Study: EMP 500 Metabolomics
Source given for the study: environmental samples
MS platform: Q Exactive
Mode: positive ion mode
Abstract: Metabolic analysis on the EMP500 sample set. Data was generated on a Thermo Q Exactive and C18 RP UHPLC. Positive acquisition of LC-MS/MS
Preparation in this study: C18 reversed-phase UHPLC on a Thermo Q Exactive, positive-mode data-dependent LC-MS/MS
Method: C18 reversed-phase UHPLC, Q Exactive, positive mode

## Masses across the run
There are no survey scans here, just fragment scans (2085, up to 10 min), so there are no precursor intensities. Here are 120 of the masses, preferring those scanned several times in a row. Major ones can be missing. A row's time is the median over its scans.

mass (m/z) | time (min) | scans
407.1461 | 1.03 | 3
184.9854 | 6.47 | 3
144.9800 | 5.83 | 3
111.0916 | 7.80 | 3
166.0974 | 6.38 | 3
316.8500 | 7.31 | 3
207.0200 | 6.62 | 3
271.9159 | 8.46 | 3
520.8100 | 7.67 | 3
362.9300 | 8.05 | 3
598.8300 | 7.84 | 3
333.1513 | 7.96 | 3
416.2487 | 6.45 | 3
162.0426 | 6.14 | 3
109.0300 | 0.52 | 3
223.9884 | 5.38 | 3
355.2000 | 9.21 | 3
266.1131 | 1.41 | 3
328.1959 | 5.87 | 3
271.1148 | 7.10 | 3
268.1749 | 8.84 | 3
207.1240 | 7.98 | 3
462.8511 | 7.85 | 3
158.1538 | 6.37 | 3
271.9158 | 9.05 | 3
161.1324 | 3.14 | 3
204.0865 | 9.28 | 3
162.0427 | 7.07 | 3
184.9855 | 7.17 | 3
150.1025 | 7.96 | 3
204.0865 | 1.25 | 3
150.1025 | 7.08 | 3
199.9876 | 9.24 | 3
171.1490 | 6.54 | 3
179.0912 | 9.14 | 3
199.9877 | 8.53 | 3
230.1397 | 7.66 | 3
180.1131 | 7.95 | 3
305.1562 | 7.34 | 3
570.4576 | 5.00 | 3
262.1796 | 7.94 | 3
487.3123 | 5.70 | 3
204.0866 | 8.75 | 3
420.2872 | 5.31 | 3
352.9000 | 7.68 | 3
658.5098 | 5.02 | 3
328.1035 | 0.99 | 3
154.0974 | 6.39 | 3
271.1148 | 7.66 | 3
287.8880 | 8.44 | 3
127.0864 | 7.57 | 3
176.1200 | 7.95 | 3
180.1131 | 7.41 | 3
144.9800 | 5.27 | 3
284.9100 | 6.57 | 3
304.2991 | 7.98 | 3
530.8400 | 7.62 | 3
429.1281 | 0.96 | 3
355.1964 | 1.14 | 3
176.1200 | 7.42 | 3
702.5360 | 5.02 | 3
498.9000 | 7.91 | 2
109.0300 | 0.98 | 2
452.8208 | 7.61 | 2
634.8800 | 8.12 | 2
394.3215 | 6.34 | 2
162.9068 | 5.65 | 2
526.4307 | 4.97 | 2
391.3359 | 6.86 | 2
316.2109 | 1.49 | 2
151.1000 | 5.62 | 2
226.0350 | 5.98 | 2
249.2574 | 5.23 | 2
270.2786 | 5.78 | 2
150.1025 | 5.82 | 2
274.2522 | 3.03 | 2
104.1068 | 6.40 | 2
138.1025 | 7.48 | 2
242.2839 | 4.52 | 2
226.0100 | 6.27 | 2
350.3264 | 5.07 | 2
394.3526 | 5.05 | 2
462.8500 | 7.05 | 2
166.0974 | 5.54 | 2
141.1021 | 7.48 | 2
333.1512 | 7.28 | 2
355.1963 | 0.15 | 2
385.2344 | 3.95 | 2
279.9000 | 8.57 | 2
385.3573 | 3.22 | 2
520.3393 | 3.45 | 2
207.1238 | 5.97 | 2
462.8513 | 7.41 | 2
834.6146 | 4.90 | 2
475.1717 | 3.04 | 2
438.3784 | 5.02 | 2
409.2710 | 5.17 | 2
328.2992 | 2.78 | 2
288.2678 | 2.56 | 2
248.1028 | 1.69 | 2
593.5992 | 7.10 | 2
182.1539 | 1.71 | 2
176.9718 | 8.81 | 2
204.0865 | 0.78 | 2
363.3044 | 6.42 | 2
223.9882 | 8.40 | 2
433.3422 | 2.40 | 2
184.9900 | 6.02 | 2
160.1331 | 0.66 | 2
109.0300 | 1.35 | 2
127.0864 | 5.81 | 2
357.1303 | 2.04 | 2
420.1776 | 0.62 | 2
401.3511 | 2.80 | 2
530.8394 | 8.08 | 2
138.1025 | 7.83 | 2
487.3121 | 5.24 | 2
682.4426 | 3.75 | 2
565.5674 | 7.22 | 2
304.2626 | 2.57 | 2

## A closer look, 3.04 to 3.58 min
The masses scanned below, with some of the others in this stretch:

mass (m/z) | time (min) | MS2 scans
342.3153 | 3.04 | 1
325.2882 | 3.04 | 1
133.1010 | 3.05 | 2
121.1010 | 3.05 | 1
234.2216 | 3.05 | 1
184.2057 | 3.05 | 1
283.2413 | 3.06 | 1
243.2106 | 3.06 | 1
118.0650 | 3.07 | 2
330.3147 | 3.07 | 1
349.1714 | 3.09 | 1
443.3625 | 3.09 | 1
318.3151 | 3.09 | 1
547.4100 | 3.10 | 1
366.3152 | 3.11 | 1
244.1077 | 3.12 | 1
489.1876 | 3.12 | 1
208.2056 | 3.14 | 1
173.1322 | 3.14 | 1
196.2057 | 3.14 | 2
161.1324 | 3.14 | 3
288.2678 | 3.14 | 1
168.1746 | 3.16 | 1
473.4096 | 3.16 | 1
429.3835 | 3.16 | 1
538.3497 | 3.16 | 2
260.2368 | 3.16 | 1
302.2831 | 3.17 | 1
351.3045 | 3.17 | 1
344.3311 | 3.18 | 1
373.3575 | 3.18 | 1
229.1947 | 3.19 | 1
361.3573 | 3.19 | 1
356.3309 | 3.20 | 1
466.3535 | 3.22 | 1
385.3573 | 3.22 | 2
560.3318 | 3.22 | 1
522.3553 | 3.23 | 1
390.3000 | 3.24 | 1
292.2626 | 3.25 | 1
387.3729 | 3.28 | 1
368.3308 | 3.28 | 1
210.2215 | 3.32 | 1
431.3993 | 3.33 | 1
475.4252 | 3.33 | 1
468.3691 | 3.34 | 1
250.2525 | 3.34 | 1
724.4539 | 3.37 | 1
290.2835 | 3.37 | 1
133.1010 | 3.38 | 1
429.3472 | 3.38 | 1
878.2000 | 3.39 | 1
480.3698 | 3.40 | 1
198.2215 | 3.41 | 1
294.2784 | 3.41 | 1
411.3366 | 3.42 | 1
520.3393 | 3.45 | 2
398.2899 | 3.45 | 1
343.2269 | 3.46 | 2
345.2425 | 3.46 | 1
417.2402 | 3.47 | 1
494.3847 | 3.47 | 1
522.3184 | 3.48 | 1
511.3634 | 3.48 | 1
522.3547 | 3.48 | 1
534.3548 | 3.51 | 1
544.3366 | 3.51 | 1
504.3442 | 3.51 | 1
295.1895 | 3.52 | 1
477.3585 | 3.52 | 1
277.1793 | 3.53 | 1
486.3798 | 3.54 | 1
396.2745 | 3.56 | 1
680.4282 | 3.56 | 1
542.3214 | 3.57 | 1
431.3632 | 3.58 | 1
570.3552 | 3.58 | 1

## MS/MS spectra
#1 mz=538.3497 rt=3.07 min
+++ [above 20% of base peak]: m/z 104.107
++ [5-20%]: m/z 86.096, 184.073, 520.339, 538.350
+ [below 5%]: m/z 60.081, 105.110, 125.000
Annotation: Probably LPC 18:1;O, C26H52NO8P, as [M+H]+.
Fragment ions: 60.081 C3H10N+; 86.096 C5H12N+; 104.107 C5H14NO+; 184.073 C5H15NO4P+; 520.339 C26H51NO7P+ loss of H2O; 538.350 precursor

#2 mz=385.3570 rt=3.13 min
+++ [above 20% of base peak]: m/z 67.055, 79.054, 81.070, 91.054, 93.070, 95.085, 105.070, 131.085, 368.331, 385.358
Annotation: Ion formula C26H45N2+; adduct and structure open.
Fragment ions: 67.055 C5H7+; 79.054 C6H7+; 81.070 C6H9+; 91.054 C7H7+; 93.070 C7H9+; 95.085 C7H11+; 105.070 C8H9+; 131.085 C10H11+; 368.331 C26H42N+ loss of NH3; 385.358 precursor

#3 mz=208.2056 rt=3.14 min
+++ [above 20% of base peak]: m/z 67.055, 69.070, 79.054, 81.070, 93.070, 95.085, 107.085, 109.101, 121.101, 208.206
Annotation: Ion formula C14H26N+; adduct and structure open.
Fragment ions: 67.055 C5H7+ loss of C9H19N; 69.070 C5H9+ loss of C9H17N; 79.054 C6H7+ loss of C8H19N; 81.070 C6H9+ loss of C8H17N; 93.070 C7H9+ loss of C7H17N; 95.085 C7H11+ loss of C7H15N; 107.085 C8H11+ loss of C6H15N; 109.101 C8H13+ loss of C6H13N; 121.101 C9H13+ loss of C5H13N; 208.206 precursor

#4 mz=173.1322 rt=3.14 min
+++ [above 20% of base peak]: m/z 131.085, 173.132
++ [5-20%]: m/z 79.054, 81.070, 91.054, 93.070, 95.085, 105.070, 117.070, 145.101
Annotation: Ion formula C13H17+; adduct and structure open.
Fragment ions: 79.054 C6H7+ loss of C7H10; 81.070 C6H9+ loss of C7H8; 91.054 C7H7+ loss of C6H10; 93.070 C7H9+ loss of C6H8; 95.085 C7H11+ loss of C6H6; 105.070 C8H9+ loss of C5H8; 117.070 C9H9+ loss of C4H8; 131.085 C10H11+ loss of C3H6; 145.101 C11H13+ loss of C2H4; 173.132 precursor

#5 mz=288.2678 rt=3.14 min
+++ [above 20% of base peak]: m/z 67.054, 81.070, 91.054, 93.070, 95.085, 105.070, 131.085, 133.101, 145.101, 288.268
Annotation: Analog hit: FA 20:3 | [M+H-H2O]+ | delta -0.9840 | +HN -O. That gives C20H34N+. Likely change: O replaced by NH (such as acid to amide). The scaffold is a hypothesis.
Fragment ions: 67.054 C5H7+; 81.070 C6H9+; 91.054 C7H7+ loss of C13H27N; 93.070 C7H9+ loss of C13H25N; 95.085 C7H11+ loss of C13H23N; 105.070 C8H9+ loss of C12H25N; 131.085 C10H11+ loss of C10H23N; 133.101 C10H13+ loss of C10H21N; 145.101 C11H13+ loss of C9H21N; 288.268 precursor

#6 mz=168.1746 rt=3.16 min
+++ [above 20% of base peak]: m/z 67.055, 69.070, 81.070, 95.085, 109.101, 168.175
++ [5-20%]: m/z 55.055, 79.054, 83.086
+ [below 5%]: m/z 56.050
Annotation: Ion formula C11H22N+; adduct and structure open.
Fragment ions: 55.055 C4H7+ loss of C7H15N; 56.050 C3H6N+ loss of C8H16; 67.055 C5H7+ loss of C6H15N; 69.070 C5H9+ loss of C6H13N; 79.054 C6H7+; 81.070 C6H9+ loss of C5H13N; 83.086 C6H11+ loss of C5H11N; 95.085 C7H11+ loss of C4H11N; 109.101 C8H13+ loss of C3H9N; 168.175 precursor

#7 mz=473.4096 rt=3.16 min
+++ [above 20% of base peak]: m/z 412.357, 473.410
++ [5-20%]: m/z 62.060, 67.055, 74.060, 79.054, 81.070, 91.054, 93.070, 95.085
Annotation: C30H53N2O2+; most likely C30H52N2O2 as [M+H]+. No structure assigned.
Fragment ions: 62.060 C2H8NO+; 67.055 C5H7+; 74.060 C3H8NO+; 79.054 C6H7+; 81.070 C6H9+; 91.054 C7H7+; 93.070 C7H9+; 95.085 C7H11+; 412.357 C28H46NO+ loss of C2H7NO; 473.410 precursor

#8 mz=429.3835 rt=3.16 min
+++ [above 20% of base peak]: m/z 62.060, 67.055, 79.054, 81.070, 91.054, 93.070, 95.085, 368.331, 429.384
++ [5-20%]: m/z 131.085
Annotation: Tentative composition C28H49N2O+.
Fragment ions: 62.060 C2H8NO+; 67.055 C5H7+; 79.054 C6H7+; 81.070 C6H9+; 91.054 C7H7+; 93.070 C7H9+; 95.085 C7H11+; 131.085 C10H11+; 368.331 C26H42N+ loss of C2H7NO; 429.384 precursor

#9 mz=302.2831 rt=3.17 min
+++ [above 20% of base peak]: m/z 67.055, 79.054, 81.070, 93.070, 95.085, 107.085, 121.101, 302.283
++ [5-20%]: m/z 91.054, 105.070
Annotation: Ion formula C21H36N+; adduct and structure open.
Fragment ions: 67.055 C5H7+; 79.054 C6H7+; 81.070 C6H9+; 91.054 C7H7+; 93.070 C7H9+; 95.085 C7H11+; 105.070 C8H9+ loss of C13H27N; 107.085 C8H11+ loss of C13H25N; 121.101 C9H13+ loss of C12H23N; 302.283 precursor

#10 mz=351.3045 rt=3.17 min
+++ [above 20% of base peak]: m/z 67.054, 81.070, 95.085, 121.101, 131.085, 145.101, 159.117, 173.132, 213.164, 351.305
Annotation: Tentative composition C26H39+.
Fragment ions: 67.054 C5H7+; 81.070 C6H9+; 95.085 C7H11+; 121.101 C9H13+; 131.085 C10H11+; 145.101 C11H13+; 159.117 C12H15+ loss of C14H24; 173.132 C13H17+ loss of C13H22; 213.164 C16H21+ loss of C10H18; 351.305 precursor

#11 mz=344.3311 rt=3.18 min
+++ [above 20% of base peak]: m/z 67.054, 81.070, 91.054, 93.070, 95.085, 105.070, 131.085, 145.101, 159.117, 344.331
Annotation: Ion formula C24H42N+; adduct and structure open.
Fragment ions: 67.054 C5H7+; 81.070 C6H9+; 91.054 C7H7+; 93.070 C7H9+; 95.085 C7H11+; 105.070 C8H9+; 131.085 C10H11+; 145.101 C11H13+ loss of C13H29N; 159.117 C12H15+ loss of C12H27N; 344.331 precursor

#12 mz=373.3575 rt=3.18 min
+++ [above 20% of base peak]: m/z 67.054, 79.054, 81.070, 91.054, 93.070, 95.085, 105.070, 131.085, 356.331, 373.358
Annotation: Tentative composition C25H45N2+.
Fragment ions: 67.054 C5H7+; 79.054 C6H7+; 81.070 C6H9+; 91.054 C7H7+; 93.070 C7H9+; 95.085 C7H11+; 105.070 C8H9+; 131.085 C10H11+; 356.331 C25H42N+ loss of NH3; 373.358 precursor
Structure candidates for C25H44N2 [M+H]+, most likely first: 0.16 Kurchessine, CC(C1CCC2C3CC=C4CC(N(C)C)CCC4(C)C3CCC21C)N(C)C; 0.84 none of these

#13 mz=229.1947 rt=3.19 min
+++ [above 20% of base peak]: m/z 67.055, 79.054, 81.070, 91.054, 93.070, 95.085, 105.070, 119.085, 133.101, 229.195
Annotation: Ion formula C17H25+; adduct and structure open.
Fragment ions: 67.055 C5H7+ loss of C12H18; 79.054 C6H7+ loss of C11H18; 81.070 C6H9+ loss of C11H16; 91.054 C7H7+ loss of C10H18; 93.070 C7H9+ loss of C10H16; 95.085 C7H11+ loss of C10H14; 105.070 C8H9+ loss of C9H16; 119.085 C9H11+ loss of C8H14; 133.101 C10H13+ loss of C7H12; 229.195 precursor

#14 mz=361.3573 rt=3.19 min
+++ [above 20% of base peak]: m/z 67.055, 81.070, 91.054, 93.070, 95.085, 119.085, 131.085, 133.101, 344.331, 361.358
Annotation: C24H45N2+; most likely C24H44N2 as [M+H]+. No structure assigned. This scan alone may not settle the call.
Fragment ions: 67.055 C5H7+; 81.070 C6H9+; 91.054 C7H7+; 93.070 C7H9+; 95.085 C7H11+; 119.085 C9H11+; 131.085 C10H11+; 133.101 C10H13+; 344.331 C24H42N+ loss of NH3; 361.358 precursor

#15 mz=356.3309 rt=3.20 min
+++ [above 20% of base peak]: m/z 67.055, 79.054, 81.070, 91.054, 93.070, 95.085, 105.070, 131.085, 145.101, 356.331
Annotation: Tentative composition C25H42N+.
Fragment ions: 67.055 C5H7+; 79.054 C6H7+; 81.070 C6H9+; 91.054 C7H7+; 93.070 C7H9+; 95.085 C7H11+; 105.070 C8H9+; 131.085 C10H11+; 145.101 C11H13+; 356.331 precursor

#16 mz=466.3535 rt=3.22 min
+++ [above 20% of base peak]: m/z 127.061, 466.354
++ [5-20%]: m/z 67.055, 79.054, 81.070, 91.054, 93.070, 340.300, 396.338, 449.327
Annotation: Tentative composition C28H44N5O+.
Fragment ions: 67.055 C5H7+; 79.054 C6H7+; 81.070 C6H9+; 91.054 C7H7+; 93.070 C7H9+; 127.061 C4H7N4O+; 340.300 C24H38N+ loss of C4H6N4O; 396.338 C26H42N3+ loss of C2H2N2O; 449.327 C28H41N4O+ loss of NH3; 466.354 precursor

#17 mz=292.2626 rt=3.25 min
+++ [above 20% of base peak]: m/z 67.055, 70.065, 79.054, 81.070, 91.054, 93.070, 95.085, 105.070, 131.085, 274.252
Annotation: Ion formula C19H34NO+; adduct and structure open.
Fragment ions: 67.055 C5H7+; 70.065 C4H8N+; 79.054 C6H7+; 81.070 C6H9+; 91.054 C7H7+; 93.070 C7H9+ loss of C12H25NO; 95.085 C7H11+ loss of C12H23NO; 105.070 C8H9+ loss of C11H25NO; 131.085 C10H11+; 274.252 C19H32N+ loss of H2O

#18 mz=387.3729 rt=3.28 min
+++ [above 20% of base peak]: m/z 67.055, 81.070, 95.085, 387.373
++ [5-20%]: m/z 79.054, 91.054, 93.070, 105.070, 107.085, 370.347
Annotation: C26H47N2+; most likely C26H46N2 as [M+H]+. No structure assigned.
Fragment ions: 67.055 C5H7+; 79.054 C6H7+; 81.070 C6H9+; 91.054 C7H7+; 93.070 C7H9+; 95.085 C7H11+; 105.070 C8H9+; 107.085 C8H11+; 370.347 C26H44N+ loss of NH3; 387.373 precursor
Structure candidates for C26H46N2 [M+H]+, most likely first: 0.13 NCCCCC=CCC=CCC=CCC=CCC=CCCCCCCCCN (in silico); 0.87 none of these

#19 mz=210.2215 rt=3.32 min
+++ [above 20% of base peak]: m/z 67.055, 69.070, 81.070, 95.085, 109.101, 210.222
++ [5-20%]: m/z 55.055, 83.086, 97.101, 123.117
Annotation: C14H28N+; most likely C14H27N as [M+H]+. No structure assigned.
Fragment ions: 55.055 C4H7+ loss of C10H21N; 67.055 C5H7+ loss of C9H21N; 69.070 C5H9+ loss of C9H19N; 81.070 C6H9+ loss of C8H19N; 83.086 C6H11+ loss of C8H17N; 95.085 C7H11+ loss of C7H17N; 97.101 C7H13+ loss of C7H15N; 109.101 C8H13+ loss of C6H15N; 123.117 C9H15+ loss of C5H13N; 210.222 precursor
Structure candidates for C14H27N [M+H]+, most likely first: 0.12 C=CCCCCCCC=CCCCCN (in silico); 0.88 none of these

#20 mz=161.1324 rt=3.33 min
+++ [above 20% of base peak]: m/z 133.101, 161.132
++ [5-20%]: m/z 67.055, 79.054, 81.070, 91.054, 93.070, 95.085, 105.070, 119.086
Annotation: Ion formula C12H17+; adduct and structure open.
Fragment ions: 67.055 C5H7+ loss of C7H10; 79.054 C6H7+ loss of C6H10; 81.070 C6H9+ loss of C6H8; 91.054 C7H7+ loss of C5H10; 93.070 C7H9+ loss of C5H8; 95.085 C7H11+ loss of C5H6; 105.070 C8H9+ loss of C4H8; 119.086 C9H11+ loss of C3H6; 133.101 C10H13+ loss of C2H4; 161.132 precursor

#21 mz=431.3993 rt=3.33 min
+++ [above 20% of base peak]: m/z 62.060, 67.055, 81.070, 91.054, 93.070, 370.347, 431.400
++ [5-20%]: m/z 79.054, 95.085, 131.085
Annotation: Tentative composition C28H51N2O+.
Fragment ions: 62.060 C2H8NO+; 67.055 C5H7+; 79.054 C6H7+; 81.070 C6H9+; 91.054 C7H7+; 93.070 C7H9+; 95.085 C7H11+; 131.085 C10H11+; 370.347 C26H44N+ loss of C2H7NO; 431.400 precursor

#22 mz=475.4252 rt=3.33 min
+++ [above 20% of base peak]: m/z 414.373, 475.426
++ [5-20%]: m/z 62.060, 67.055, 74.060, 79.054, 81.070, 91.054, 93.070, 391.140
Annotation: Ion C30H55N2O2+; neutral C30H54N2O2, RDBE 5; structure open.
Fragment ions: 62.060 C2H8NO+; 67.055 C5H7+; 74.060 C3H8NO+; 79.054 C6H7+; 81.070 C6H9+; 91.054 C7H7+; 93.070 C7H9+; 414.373 C28H48NO+ loss of C2H7NO; 475.426 precursor

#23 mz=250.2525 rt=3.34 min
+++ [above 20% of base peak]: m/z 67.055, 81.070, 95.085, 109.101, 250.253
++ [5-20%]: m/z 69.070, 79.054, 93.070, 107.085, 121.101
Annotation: Ion formula C17H32N+; adduct and structure open.
Fragment ions: 67.055 C5H7+ loss of C12H25N; 69.070 C5H9+ loss of C12H23N; 79.054 C6H7+ loss of C11H25N; 81.070 C6H9+ loss of C11H23N; 93.070 C7H9+ loss of C10H23N; 95.085 C7H11+ loss of C10H21N; 107.085 C8H11+ loss of C9H21N; 109.101 C8H13+ loss of C9H19N; 121.101 C9H13+ loss of C8H19N; 250.253 precursor

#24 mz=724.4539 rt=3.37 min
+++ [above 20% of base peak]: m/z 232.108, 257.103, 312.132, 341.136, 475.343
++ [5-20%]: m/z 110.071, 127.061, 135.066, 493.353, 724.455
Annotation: Best formula C39H58FN7O5 as [M+H]+; not identified further.
Fragment ions: 110.071 C5H8N3+; 127.061 C4H7N4O+; 135.066 C6H7N4+; 257.103 C13H13N4O2+; 724.455 precursor

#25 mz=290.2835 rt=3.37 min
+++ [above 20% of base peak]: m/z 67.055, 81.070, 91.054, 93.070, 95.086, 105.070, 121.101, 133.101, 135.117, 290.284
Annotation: Ion formula C20H36N+; adduct and structure open.
Fragment ions: 67.055 C5H7+; 81.070 C6H9+; 91.054 C7H7+ loss of C13H29N; 93.070 C7H9+ loss of C13H27N; 95.086 C7H11+ loss of C13H25N; 105.070 C8H9+ loss of C12H27N; 121.101 C9H13+ loss of C11H23N; 133.101 C10H13+ loss of C10H23N; 135.117 C10H15+ loss of C10H21N; 290.284 precursor

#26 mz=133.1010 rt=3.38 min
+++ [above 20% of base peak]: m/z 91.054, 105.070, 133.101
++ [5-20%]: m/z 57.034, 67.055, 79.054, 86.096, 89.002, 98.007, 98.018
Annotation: Ion formula C10H13+; adduct and structure open.
Fragment ions: 67.055 C5H7+ loss of C5H6; 79.054 C6H7+ loss of C4H6; 91.054 C7H7+ loss of C3H6; 105.070 C8H9+ loss of C2H4; 133.101 precursor

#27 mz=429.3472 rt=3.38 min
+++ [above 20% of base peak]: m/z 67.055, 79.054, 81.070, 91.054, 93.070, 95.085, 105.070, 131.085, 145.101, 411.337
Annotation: C27H45N2O2+ fits the precursor's mass; [M+H]+ of C27H44N2O2. Structure not assigned.
Fragment ions: 67.055 C5H7+; 79.054 C6H7+; 81.070 C6H9+; 91.054 C7H7+; 93.070 C7H9+; 95.085 C7H11+; 105.070 C8H9+; 131.085 C10H11+; 145.101 C11H13+; 411.337 C27H43N2O+ loss of H2O

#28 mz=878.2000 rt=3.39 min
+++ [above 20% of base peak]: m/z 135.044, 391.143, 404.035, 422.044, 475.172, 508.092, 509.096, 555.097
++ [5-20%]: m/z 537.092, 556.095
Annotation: Formula: undetermined. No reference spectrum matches.

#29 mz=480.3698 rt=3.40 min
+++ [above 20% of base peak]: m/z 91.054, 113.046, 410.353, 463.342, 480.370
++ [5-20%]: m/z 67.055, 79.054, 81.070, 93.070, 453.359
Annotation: C29H46N5O+; most likely C29H45N5O as [M+H]+. No structure assigned.
Fragment ions: 67.055 C5H7+; 79.054 C6H7+; 81.070 C6H9+; 91.054 C7H7+; 93.070 C7H9+; 410.353 C27H44N3+ loss of C2H2N2O; 453.359 C28H45N4O+ loss of HCN; 463.342 C29H43N4O+ loss of NH3; 480.370 precursor

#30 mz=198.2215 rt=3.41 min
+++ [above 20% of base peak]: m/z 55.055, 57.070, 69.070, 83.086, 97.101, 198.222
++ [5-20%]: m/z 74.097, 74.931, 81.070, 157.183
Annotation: C13H28N+; most likely C13H27N as [M+H]+. No structure assigned.
Fragment ions: 55.055 C4H7+ loss of C9H21N; 57.070 C4H9+ loss of C9H19N; 69.070 C5H9+ loss of C8H19N; 74.097 C4H12N+ loss of C9H16; 81.070 C6H9+; 83.086 C6H11+ loss of C7H17N; 97.101 C7H13+ loss of C6H15N; 198.222 precursor

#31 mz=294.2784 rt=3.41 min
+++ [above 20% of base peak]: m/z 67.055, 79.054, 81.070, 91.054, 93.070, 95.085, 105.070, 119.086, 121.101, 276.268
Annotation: C19H36NO+; most likely C19H35NO as [M+H]+. No structure assigned.
Fragment ions: 67.055 C5H7+; 79.054 C6H7+; 81.070 C6H9+; 91.054 C7H7+; 93.070 C7H9+; 95.085 C7H11+ loss of C12H25NO; 105.070 C8H9+; 119.086 C9H11+; 121.101 C9H13+ loss of C10H23NO; 276.268 C19H34N+ loss of H2O

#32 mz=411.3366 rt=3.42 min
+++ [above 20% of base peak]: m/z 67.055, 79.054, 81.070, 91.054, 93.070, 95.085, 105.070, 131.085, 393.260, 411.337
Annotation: Appears at about the same time as scan 27, and the two masses fit one molecule, C27H44N2O2, as [M+H]+ there and [M+H-H2O]+ here. Going by this scan only: Formula candidates: C27H43N2O+, score 0.56. Top candidate: [M+H]+ of C27H42N2O. Under C27H43N2O+: fragment formulas: 131.085 C10H11+, 105.070 C8H9+, 95.085 C7H11+, 93.070 C7H9+, 91.054 C7H7+, 81.070 C6H9+, 79.054 C6H7+, 67.055 C5H7+. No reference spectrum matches.

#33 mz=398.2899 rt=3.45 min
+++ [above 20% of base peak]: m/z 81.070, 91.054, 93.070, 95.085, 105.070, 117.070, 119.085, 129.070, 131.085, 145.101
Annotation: C22H40NO5+; most likely C22H36O5 as [M+NH4]+. No structure assigned.
Fragment ions: 81.070 C6H9+; 91.054 C7H7+; 93.070 C7H9+; 95.085 C7H11+; 105.070 C8H9+; 117.070 C9H9+; 119.085 C9H11+; 129.070 C10H9+; 131.085 C10H11+; 145.101 C11H13+

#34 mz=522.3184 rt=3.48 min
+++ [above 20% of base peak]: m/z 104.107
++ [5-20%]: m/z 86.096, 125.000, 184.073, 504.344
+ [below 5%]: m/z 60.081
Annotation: Formula candidates: C25H49NO8P+, score 0.59. Top candidate: [M+H]+ of C25H48NO8P. Under C25H49NO8P+: peaks explained: 184.073 C5H15NO4P+, 125.000 C2H6O4P+, 104.107 C5H14NO+, 86.096 C5H12N+, 60.081 C3H10N+. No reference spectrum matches.

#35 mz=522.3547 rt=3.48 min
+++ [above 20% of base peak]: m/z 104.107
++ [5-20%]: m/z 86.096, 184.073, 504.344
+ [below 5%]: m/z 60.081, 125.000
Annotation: Ion formula C26H53NO7P+; adduct and structure open.
Fragment ions: 60.081 C3H10N+; 86.096 C5H12N+; 104.107 C5H14NO+; 125.000 C2H6O4P+; 184.073 C5H15NO4P+; 504.344 C26H51NO6P+ loss of H2O

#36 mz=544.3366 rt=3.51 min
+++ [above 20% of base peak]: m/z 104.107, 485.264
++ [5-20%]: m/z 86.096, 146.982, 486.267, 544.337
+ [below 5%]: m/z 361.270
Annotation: C26H52NNaO7P+; most likely C26H52NO7P as [M+Na]+. No structure assigned. Likely class: Glycerophospholipids.
Fragment ions: 86.096 C5H12N+; 104.107 C5H14NO+; 146.982 C2H5NaO4P+; 485.264 C23H43NaO7P+ loss of C3H9N; 544.337 precursor

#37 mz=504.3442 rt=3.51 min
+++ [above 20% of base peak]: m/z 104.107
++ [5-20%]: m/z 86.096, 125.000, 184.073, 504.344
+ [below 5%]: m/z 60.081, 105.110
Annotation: C26H51NO6P+; most likely C26H50NO6P as [M+H]+. No structure assigned. Likely class: Glycerophospholipids.
Fragment ions: 60.081 C3H10N+; 86.096 C5H12N+; 104.107 C5H14NO+; 125.000 C2H6O4P+; 184.073 C5H15NO4P+; 504.344 precursor

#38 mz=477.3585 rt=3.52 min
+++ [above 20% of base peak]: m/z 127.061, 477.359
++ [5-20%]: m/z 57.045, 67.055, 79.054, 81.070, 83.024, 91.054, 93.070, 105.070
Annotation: Fragments with one fitting formula: 105.070 C8H9+, 93.070 C7H9+, 91.054 C7H7+, 83.024 C3H3N2O+, 81.070 C6H9+, 79.054 C6H7+, 67.055 C5H7+, 57.045 C2H5N2+. Formula candidates: C30H45N4O+, score 0.10. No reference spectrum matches.

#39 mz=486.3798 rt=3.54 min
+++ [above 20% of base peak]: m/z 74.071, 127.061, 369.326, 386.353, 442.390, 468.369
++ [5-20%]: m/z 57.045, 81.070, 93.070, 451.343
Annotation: Losses from the precursor: H2O to 468.369, H2O + NH3 to 451.343, CO2 to 442.390. Formula candidates: C28H48N5O2+, score 0.81. Top candidate: [M+H]+ of C28H47N5O2. Under C28H48N5O2+: fragment formulas: 468.369 C28H46N5O+, 451.343 C28H43N4O+, 442.390 C27H48N5+, 386.353 C25H44N3+, 369.326 C25H41N2+, 127.061 C4H7N4O+, 93.070 C7H9+, 81.070 C6H9+, 57.045 C2H5N2+. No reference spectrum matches.

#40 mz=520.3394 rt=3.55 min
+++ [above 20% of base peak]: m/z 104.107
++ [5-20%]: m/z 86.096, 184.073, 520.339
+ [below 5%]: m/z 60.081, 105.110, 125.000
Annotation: Ion formula C26H51NO7P+; adduct and structure open. Likely class: Glycerophospholipids.
Fragment ions: 60.081 C3H10N+; 86.096 C5H12N+; 104.107 C5H14NO+; 184.073 C5H15NO4P+; 520.339 precursor

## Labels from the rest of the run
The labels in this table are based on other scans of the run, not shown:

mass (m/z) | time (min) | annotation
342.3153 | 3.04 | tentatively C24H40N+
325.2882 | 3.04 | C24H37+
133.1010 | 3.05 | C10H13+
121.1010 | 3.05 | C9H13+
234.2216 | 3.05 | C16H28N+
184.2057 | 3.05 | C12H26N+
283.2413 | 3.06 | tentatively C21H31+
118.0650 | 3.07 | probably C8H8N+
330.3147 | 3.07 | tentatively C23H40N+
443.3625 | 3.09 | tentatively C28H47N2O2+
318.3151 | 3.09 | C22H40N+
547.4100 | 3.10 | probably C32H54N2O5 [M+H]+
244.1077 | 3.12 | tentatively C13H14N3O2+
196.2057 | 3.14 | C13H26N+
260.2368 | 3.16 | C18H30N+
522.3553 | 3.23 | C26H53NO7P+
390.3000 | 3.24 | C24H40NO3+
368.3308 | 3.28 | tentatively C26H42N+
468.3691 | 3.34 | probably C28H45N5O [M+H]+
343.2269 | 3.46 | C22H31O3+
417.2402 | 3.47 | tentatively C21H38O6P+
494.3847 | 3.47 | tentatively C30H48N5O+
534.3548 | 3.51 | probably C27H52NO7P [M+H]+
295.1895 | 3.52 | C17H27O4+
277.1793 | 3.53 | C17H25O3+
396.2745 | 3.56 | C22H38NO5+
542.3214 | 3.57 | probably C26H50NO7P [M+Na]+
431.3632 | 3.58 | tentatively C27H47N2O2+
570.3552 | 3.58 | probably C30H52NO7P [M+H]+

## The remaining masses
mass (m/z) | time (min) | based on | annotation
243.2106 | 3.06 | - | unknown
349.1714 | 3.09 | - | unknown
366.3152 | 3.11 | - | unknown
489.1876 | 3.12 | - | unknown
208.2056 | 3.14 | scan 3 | C14H26N+
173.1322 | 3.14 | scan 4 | C13H17+
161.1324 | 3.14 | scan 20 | C12H17+
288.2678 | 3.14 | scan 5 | C20H34N+
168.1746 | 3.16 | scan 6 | C11H22N+
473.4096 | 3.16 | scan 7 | probably C30H52N2O2 [M+H]+
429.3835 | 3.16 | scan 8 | tentatively C28H49N2O+
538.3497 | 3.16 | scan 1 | likely LPC 18:1;O, C26H52NO8P [M+H]+
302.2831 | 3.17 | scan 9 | C21H36N+
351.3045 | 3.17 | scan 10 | tentatively C26H39+
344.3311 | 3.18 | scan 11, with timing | probably [M+H-NH3]+ of the molecule that gives 361.3573 (C24H44N2)
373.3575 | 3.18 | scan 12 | tentatively C25H45N2+
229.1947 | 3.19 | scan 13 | C17H25+
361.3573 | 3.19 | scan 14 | probably C24H44N2 [M+H]+
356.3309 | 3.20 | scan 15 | tentatively C25H42N+
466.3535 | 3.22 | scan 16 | tentatively C28H44N5O+
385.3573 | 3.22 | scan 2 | C26H45N2+
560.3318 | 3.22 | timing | probably [M+Na]+ of the molecule that gives 538.3497 (likely LPC 18:1;O)
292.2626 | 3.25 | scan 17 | C19H34NO+
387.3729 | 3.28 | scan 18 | probably C26H46N2 [M+H]+
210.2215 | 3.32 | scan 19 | probably C14H27N [M+H]+
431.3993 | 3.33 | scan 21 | tentatively C28H51N2O+
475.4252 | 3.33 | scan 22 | C30H55N2O2+
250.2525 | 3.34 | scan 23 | C17H32N+
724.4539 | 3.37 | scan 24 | probably C39H58FN7O5 [M+H]+
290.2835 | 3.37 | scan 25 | C20H36N+
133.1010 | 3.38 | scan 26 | C10H13+
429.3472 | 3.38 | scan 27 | probably C27H44N2O2 [M+H]+
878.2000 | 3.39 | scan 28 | unknown
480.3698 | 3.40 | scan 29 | probably C29H45N5O [M+H]+
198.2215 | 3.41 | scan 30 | probably C13H27N [M+H]+
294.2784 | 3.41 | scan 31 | probably C19H35NO [M+H]+
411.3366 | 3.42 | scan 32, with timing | probably [M+H-H2O]+ of the molecule that gives 429.3472 (C27H44N2O2)
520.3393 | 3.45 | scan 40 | C26H51NO7P+
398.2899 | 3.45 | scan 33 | probably C22H36O5 [M+NH4]+
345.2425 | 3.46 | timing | probably [M+H-2H2O]+ of the molecule that gives 398.2899 (C22H36O5)
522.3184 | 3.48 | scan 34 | unknown
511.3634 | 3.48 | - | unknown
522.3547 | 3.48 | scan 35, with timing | probably [M+H]+ of the molecule that gives 544.3366 (C26H52NO7P)
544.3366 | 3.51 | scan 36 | probably C26H52NO7P [M+Na]+
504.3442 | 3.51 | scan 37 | probably C26H50NO6P [M+H]+
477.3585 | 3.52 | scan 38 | unknown
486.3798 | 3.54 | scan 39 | unknown
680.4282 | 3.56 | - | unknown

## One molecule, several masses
- At 3.16 min, 2 masses probably come from one molecule, likely LPC 18:1;O (C26H52NO8P): 538.3497 [M+H]+ and 560.3318 [M+Na]+.
- At 3.19 min, 2 masses probably come from one molecule, C24H44N2: 361.3573 [M+H]+ and 344.3311 [M+H-NH3]+.
- At 3.38 min, 2 masses probably come from one molecule, C27H44N2O2: 429.3472 [M+H]+ and 411.3366 [M+H-H2O]+.
- At 3.45 min, 2 masses probably come from one molecule, C22H36O5: 398.2899 [M+NH4]+ and 345.2425 [M+H-2H2O]+.
- At 3.51 min, 2 masses probably come from one molecule, C26H52NO7P: 544.3366 [M+Na]+ and 522.3547 [M+H]+.